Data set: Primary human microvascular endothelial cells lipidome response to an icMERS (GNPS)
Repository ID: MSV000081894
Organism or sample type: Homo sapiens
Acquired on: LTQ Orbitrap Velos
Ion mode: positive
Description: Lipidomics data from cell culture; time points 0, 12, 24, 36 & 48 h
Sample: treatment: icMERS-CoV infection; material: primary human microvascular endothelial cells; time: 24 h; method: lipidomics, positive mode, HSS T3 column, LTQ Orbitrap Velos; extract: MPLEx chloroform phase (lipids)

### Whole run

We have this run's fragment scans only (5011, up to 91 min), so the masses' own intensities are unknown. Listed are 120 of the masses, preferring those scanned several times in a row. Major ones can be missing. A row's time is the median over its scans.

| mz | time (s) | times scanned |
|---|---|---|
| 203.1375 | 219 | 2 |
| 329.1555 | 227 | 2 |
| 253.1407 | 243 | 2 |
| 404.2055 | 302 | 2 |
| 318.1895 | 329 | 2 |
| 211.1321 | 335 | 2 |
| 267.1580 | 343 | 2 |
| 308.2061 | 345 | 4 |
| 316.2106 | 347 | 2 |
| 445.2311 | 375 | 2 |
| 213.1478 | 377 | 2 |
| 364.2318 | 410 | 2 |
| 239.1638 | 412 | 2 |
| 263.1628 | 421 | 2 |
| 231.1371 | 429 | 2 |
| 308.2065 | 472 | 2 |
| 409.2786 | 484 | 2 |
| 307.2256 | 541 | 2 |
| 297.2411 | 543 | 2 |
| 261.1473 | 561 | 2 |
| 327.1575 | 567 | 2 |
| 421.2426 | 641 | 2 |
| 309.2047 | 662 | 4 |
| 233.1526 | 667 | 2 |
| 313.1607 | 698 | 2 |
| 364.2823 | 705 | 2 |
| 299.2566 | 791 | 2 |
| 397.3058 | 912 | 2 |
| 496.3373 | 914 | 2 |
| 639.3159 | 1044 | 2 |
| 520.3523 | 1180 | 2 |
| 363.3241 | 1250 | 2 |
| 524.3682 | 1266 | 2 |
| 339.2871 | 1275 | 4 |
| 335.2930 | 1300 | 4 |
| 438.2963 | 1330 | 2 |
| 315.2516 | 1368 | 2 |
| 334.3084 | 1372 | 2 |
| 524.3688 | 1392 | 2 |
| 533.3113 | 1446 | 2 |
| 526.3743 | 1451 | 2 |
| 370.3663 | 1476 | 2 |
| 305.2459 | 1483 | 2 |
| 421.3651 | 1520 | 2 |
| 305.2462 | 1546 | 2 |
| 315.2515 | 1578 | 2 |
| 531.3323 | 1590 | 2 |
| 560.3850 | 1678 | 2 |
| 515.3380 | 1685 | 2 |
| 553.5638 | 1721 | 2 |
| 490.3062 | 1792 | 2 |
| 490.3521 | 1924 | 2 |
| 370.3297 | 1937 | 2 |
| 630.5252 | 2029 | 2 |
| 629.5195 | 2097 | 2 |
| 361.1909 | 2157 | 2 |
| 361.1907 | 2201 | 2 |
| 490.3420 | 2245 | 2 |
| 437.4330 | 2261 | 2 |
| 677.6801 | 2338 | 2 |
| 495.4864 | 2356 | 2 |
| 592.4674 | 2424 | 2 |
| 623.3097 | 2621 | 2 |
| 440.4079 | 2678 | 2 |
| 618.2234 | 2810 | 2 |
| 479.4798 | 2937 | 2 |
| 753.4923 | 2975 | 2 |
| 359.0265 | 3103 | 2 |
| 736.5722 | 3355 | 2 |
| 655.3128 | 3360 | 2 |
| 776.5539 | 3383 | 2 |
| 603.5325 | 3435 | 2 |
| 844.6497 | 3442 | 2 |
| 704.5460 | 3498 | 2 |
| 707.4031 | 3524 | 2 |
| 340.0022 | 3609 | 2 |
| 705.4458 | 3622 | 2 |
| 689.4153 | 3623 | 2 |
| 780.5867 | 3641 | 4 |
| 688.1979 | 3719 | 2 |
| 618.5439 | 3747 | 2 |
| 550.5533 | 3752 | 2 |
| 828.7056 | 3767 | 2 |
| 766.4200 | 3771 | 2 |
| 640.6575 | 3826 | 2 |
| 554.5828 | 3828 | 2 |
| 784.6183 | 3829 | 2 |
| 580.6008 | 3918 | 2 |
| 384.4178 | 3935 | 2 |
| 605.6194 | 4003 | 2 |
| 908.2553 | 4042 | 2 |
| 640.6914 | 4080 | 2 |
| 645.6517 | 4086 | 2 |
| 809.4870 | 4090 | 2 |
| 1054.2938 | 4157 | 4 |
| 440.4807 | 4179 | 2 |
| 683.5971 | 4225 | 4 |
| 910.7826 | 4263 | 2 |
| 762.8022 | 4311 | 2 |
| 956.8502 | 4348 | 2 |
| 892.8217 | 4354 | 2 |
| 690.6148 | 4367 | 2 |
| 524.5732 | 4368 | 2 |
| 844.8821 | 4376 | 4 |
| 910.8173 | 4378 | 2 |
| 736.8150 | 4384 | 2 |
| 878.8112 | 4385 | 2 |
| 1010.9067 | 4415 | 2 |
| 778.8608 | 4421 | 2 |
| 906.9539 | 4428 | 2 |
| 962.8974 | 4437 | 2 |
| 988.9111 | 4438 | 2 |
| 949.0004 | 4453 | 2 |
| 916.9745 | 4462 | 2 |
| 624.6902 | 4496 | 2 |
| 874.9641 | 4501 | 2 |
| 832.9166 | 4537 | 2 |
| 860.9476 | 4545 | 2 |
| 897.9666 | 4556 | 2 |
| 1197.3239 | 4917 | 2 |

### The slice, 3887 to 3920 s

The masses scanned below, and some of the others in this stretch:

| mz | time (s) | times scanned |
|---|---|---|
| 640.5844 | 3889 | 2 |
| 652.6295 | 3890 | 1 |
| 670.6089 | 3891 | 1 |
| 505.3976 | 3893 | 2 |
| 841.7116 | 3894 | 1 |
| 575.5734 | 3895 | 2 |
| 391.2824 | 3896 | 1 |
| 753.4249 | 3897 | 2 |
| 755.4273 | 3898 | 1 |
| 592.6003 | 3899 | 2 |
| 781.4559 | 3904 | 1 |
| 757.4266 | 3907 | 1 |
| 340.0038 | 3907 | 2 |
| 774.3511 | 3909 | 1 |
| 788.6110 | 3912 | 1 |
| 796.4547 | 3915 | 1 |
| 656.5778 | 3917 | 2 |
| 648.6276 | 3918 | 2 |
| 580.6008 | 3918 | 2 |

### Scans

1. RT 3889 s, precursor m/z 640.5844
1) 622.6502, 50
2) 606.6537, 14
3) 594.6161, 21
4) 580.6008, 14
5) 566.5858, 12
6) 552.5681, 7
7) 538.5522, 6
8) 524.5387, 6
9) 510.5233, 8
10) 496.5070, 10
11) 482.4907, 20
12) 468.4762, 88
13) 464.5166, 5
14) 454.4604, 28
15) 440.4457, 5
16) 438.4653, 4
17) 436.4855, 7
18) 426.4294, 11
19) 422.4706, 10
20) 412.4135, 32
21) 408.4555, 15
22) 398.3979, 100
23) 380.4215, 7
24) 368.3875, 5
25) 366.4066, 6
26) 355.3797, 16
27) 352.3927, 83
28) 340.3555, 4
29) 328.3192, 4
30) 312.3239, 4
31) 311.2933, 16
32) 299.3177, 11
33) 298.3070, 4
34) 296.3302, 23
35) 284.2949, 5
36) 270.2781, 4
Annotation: Ion formula C39H78NO5+; adduct and structure open. Confidence 0.99. Class: Glycerolipids.
Assigned peaks:
  566.5858 C37H76NO2+
  552.5681 C36H74NO2+
  538.5522 C35H72NO2+
  524.5387 C34H70NO2+
  510.5233 C33H68NO2+
  496.5070 C32H66NO2+
  482.4907 C31H64NO2+
  468.4762 C30H62NO2+
  464.5166 C32H66N+
  454.4604 C29H60NO2+
  440.4457 C28H58NO2+
  438.4653 C29H60NO+
  436.4855 C30H62N+
  426.4294 C27H56NO2+
  422.4706 C29H60N+
  412.4135 C26H54NO2+
  408.4555 C28H58N+
  398.3979 C25H52NO2+
  368.3875 C24H50NO+
  352.3927 C24H50N+
  312.3239 C20H42NO+
  311.2933 C20H39O2+
  296.3302 C20H42N+
  284.2949 C18H38NO+
  270.2781 C17H36NO+

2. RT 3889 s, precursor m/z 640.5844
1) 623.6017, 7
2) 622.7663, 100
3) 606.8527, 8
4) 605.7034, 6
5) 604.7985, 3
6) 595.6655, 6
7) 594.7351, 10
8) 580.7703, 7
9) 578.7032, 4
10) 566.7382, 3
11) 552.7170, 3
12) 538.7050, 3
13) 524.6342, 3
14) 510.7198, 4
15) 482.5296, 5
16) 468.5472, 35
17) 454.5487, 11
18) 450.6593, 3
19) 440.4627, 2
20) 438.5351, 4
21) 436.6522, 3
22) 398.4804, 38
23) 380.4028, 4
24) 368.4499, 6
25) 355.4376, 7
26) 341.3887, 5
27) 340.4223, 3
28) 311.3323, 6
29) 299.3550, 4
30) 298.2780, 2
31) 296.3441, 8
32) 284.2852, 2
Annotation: Ion formula probably C39H78NO5+.

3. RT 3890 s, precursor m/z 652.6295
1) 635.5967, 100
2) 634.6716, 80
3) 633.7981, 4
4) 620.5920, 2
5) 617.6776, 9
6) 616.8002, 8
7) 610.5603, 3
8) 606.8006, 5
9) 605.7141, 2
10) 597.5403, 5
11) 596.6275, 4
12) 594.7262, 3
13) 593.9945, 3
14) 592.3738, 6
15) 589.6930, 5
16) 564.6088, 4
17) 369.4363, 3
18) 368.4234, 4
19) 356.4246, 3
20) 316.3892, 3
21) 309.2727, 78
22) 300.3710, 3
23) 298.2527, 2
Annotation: Likely inorganic or metal-containing ion. Confidence 0.65.

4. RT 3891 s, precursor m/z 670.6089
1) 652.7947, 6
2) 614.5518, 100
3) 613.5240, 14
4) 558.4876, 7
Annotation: Ion formula probably C42H81NNaO3+. Another ion of the same compound would help confirm this.

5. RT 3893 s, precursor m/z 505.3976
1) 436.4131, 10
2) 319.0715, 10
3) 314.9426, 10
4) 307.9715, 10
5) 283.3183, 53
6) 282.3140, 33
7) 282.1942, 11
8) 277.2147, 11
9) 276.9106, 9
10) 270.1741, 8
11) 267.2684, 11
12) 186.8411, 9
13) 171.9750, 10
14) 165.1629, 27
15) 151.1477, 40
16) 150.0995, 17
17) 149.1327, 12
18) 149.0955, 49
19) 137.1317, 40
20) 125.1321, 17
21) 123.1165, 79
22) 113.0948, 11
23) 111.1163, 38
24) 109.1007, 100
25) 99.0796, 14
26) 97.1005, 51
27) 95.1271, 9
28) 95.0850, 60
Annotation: Candidate ion formulas, none certain: C30H53N2O4+ 0.69. Top candidate: [M+H]+ of C30H52N2O4. Under C30H53N2O4+: assigned product ions: 282.3140 C19H40N+, 277.2147 C18H29O2+, 165.1629 C12H21+, 151.1477 C11H19+, 149.1327 C11H17+, 149.0955 C10H13O+, 137.1317 C10H17+, 125.1321 C9H17+, 123.1165 C9H15+, 113.0948 C7H13O+, 111.1163 C8H15+, 109.1007 C8H13+, 99.0796 C6H11O+, 97.1005 C7H13+, 95.0850 C7H11+. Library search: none.

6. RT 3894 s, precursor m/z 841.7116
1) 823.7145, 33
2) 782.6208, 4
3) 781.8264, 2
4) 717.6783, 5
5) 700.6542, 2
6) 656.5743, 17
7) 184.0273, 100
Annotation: Probably SM 44:2;O2, C49H97N2O6P, as [M+H]+. A better scan would help confirm this. Confidence 0.72.
Assigned peaks:
  656.5743 C39H79NO4P+
  184.0273 C8H9O3P+•

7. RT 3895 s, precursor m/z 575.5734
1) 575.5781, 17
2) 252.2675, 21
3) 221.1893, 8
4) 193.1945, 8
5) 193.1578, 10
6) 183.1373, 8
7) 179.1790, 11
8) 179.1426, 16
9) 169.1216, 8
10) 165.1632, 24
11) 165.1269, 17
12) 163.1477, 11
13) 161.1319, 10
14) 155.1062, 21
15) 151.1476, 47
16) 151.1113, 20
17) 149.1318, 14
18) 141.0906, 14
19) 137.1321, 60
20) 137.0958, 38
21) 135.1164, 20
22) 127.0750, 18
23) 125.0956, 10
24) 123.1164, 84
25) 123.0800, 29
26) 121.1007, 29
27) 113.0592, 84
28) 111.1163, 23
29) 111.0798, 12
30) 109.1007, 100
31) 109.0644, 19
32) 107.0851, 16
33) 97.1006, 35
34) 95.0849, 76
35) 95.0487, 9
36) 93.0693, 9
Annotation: Ion formula probably C39H75O2+. Confidence 0.56.
Assigned peaks:
  575.5781 precursor
  221.1893 C15H25O+
  193.1945 C14H25+
  193.1578 C13H21O+
  183.1373 C11H19O2+
  179.1790 C13H23+
  179.1426 C12H19O+
  169.1216 C10H17O2+
  165.1632 C12H21+
  165.1269 C11H17O+
  163.1477 C12H19+
  161.1319 C12H17+
  155.1062 C9H15O2+
  151.1476 C11H19+
  151.1113 C10H15O+
  149.1318 C11H17+
  141.0906 C8H13O2+
  137.1321 C10H17+
  137.0958 C9H13O+
  135.1164 C10H15+
  127.0750 C7H11O2+
  125.0956 C8H13O+
  123.1164 C9H15+
  123.0800 C8H11O+
  121.1007 C9H13+
  113.0592 C6H9O2+
  111.1163 C8H15+
  111.0798 C7H11O+
  109.1007 C8H13+
  109.0644 C7H9O+
  107.0851 C8H11+
  97.1006 C7H13+
  95.0849 C7H11+
  95.0487 C6H7O+
  93.0693 C7H9+

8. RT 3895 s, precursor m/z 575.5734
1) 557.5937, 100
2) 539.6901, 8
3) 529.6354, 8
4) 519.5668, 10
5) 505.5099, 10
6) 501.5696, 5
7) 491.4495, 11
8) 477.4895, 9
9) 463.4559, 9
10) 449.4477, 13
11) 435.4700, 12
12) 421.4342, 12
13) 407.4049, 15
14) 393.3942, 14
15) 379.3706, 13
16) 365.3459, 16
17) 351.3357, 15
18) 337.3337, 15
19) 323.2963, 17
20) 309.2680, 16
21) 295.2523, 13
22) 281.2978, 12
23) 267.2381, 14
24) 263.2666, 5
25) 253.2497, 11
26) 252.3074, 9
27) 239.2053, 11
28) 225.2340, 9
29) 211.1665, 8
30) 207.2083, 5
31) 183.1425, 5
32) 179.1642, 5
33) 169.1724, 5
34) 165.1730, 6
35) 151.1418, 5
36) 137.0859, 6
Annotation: Ion formula probably C39H75O2+. Another ion of the same compound would help confirm this. Much of the strong signal is not assigned to this ion.

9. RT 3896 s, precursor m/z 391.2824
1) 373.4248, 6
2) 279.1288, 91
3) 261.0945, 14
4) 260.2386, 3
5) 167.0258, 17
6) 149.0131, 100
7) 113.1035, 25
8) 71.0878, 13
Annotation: Ion formula C24H39O4+; adduct and structure open. A better scan would help confirm this. Much of the strong signal is not assigned to this ion.

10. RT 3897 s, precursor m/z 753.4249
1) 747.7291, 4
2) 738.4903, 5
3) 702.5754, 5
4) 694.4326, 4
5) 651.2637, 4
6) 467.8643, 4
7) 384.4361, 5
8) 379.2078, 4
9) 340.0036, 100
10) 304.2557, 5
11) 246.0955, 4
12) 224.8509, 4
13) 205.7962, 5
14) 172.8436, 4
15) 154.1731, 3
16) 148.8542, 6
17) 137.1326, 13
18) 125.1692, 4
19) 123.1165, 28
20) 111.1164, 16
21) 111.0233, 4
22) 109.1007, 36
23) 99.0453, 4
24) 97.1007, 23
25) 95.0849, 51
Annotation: Low-mass fragments fit 137.1326 C10H17+, 123.1165 C9H15+, 111.1164 C8H15+, 109.1007 C8H13+, 97.1007 C7H13+, 95.0849 C7H11+. Formula: undetermined. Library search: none.

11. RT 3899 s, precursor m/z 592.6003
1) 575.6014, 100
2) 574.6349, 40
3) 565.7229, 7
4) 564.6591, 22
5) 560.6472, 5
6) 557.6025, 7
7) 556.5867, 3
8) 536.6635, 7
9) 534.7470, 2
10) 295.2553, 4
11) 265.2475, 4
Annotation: Ion formula C39H78NO2+; adduct and structure open. A better scan would help confirm this.

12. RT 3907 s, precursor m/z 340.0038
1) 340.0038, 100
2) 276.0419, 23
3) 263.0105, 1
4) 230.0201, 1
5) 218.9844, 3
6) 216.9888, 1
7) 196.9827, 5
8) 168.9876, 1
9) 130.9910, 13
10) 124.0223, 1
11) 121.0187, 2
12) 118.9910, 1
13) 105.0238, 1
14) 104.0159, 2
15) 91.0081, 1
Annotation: Candidate ion formulas, none certain: C12H10N3O5S2+ 0.73. Top candidate: [M+H]+ of C12H9N3O5S2. Under C12H10N3O5S2+: fragments: 276.0419 C12H10N3O3S+, 263.0105 C11H7N2O4S+, 196.9827 C7H5N2OS2+, 130.9910 C3H3N2O2S+. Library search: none.

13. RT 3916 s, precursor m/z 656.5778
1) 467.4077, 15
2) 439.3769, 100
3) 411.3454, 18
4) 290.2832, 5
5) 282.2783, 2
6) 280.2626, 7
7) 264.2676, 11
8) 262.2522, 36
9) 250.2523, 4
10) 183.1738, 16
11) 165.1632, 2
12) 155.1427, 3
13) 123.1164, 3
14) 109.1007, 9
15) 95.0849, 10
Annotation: Ion formula C39H78NO6+; adduct and structure open. Confidence 1.00. Class: Glycerolipids.
Assigned peaks:
  467.4077 C29H55O4+
  439.3769 C27H51O4+
  411.3454 C25H47O4+
  290.2832 C20H36N+
  280.2626 C18H34NO+
  264.2676 C18H34N+
  262.2522 C18H32N+
  183.1738 C12H23O+
  109.1007 C8H13+
  95.0849 C7H11+

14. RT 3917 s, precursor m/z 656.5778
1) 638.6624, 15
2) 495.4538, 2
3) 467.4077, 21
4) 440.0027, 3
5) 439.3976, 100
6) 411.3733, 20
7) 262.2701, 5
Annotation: Ion formula probably C39H78NO6+.

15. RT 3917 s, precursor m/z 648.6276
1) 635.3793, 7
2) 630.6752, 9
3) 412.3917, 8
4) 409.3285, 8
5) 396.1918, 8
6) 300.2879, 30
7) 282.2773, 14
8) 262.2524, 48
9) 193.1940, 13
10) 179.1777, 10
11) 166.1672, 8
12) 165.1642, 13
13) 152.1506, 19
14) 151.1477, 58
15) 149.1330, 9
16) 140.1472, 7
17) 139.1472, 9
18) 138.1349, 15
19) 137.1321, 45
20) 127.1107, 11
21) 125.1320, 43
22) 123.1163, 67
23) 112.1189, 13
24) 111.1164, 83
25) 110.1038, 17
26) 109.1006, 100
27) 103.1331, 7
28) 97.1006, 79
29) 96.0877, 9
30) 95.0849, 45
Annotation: Candidate ion formulas, none certain: C42H82NO3+ 0.66. Top candidate: [M+H]+ of C42H81NO3. Under C42H82NO3+: assigned product ions: 300.2879 C18H38NO2+, 282.2773 C18H36NO+, 262.2524 C18H32N+, 193.1940 C14H25+, 165.1642 C12H21+, 151.1477 C11H19+, 139.1472 C10H19+, 137.1321 C10H17+, 127.1107 C8H15O+, 125.1320 C9H17+, 123.1163 C9H15+, 111.1164 C8H15+, 109.1006 C8H13+, 97.1006 C7H13+, 95.0849 C7H11+. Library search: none.

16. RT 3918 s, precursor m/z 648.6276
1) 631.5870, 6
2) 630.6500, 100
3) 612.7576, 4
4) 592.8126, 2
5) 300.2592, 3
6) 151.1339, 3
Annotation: Ion formula probably C42H82NO3+. Much of the strong signal is not assigned to this ion.

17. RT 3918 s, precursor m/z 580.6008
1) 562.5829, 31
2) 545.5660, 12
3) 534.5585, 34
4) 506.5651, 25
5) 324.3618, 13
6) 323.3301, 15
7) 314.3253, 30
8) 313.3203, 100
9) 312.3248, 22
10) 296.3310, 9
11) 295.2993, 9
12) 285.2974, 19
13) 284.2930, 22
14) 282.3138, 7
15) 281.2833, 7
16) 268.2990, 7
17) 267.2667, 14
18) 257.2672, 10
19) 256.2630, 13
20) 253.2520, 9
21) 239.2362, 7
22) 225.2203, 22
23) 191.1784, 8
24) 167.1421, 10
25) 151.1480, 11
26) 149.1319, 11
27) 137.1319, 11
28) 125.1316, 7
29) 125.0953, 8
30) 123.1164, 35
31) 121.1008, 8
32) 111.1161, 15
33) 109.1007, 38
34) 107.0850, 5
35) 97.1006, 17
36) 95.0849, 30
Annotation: Ion formula probably C38H78NO2+. A better scan would help confirm this. Confidence 0.77.
Assigned peaks:
  534.5585 C36H72NO+
  506.5651 C35H72N+
  324.3618 C22H46N+
  323.3301 C22H43O+
  312.3248 C20H42NO+
  296.3310 C20H42N+
  295.2993 C20H39O+
  284.2930 C18H38NO+
  282.3138 C19H40N+
  281.2833 C19H37O+
  268.2990 C18H38N+
  267.2667 C18H35O+
  256.2630 C16H34NO+
  253.2520 C17H33O+
  239.2362 C16H31O+
  225.2203 C15H29O+
  191.1784 C14H23+
  167.1421 C11H19O+
  151.1480 C11H19+
  149.1319 C11H17+
  137.1319 C10H17+
  125.1316 C9H17+
  125.0953 C8H13O+
  123.1164 C9H15+
  121.1008 C9H13+
  111.1161 C8H15+
  109.1007 C8H13+
  107.0850 C8H11+
  97.1006 C7H13+
  95.0849 C7H11+

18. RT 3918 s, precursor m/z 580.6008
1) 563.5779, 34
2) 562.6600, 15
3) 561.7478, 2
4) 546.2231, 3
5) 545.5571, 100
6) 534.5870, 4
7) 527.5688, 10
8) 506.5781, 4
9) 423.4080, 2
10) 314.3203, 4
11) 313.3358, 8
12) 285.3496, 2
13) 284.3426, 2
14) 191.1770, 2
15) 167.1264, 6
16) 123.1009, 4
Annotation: Ion formula probably C38H78NO2+. A better scan would help confirm this.

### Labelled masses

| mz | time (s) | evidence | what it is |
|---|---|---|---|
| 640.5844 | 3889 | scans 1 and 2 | C39H78NO5+ |
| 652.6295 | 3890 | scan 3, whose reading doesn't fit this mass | unlabelled |
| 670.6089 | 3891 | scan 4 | tentatively C42H81NNaO3+ |
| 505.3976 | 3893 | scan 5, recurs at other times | unlabelled (perhaps background, or a peak's tail) |
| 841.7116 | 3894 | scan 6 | likely SM 44:2;O2, C49H97N2O6P [M+H]+ |
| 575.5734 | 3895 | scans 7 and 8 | tentatively C39H75O2+ |
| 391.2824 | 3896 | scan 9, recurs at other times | probably C24H39O4+ (the spectrum may be mixed) (perhaps background, or a peak's tail) |
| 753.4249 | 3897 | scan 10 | unlabelled |
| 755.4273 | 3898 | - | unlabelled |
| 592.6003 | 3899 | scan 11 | probably C39H78NO2+ |
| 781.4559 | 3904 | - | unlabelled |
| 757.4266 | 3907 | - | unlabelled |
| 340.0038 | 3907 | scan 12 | unlabelled |
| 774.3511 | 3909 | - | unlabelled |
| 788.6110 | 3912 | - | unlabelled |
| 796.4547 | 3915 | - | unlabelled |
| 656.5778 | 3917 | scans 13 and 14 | C39H78NO6+ |
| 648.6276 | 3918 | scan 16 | tentatively C42H82NO3+ (the spectrum may be mixed) |
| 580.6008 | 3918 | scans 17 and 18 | tentatively C38H78NO2+ |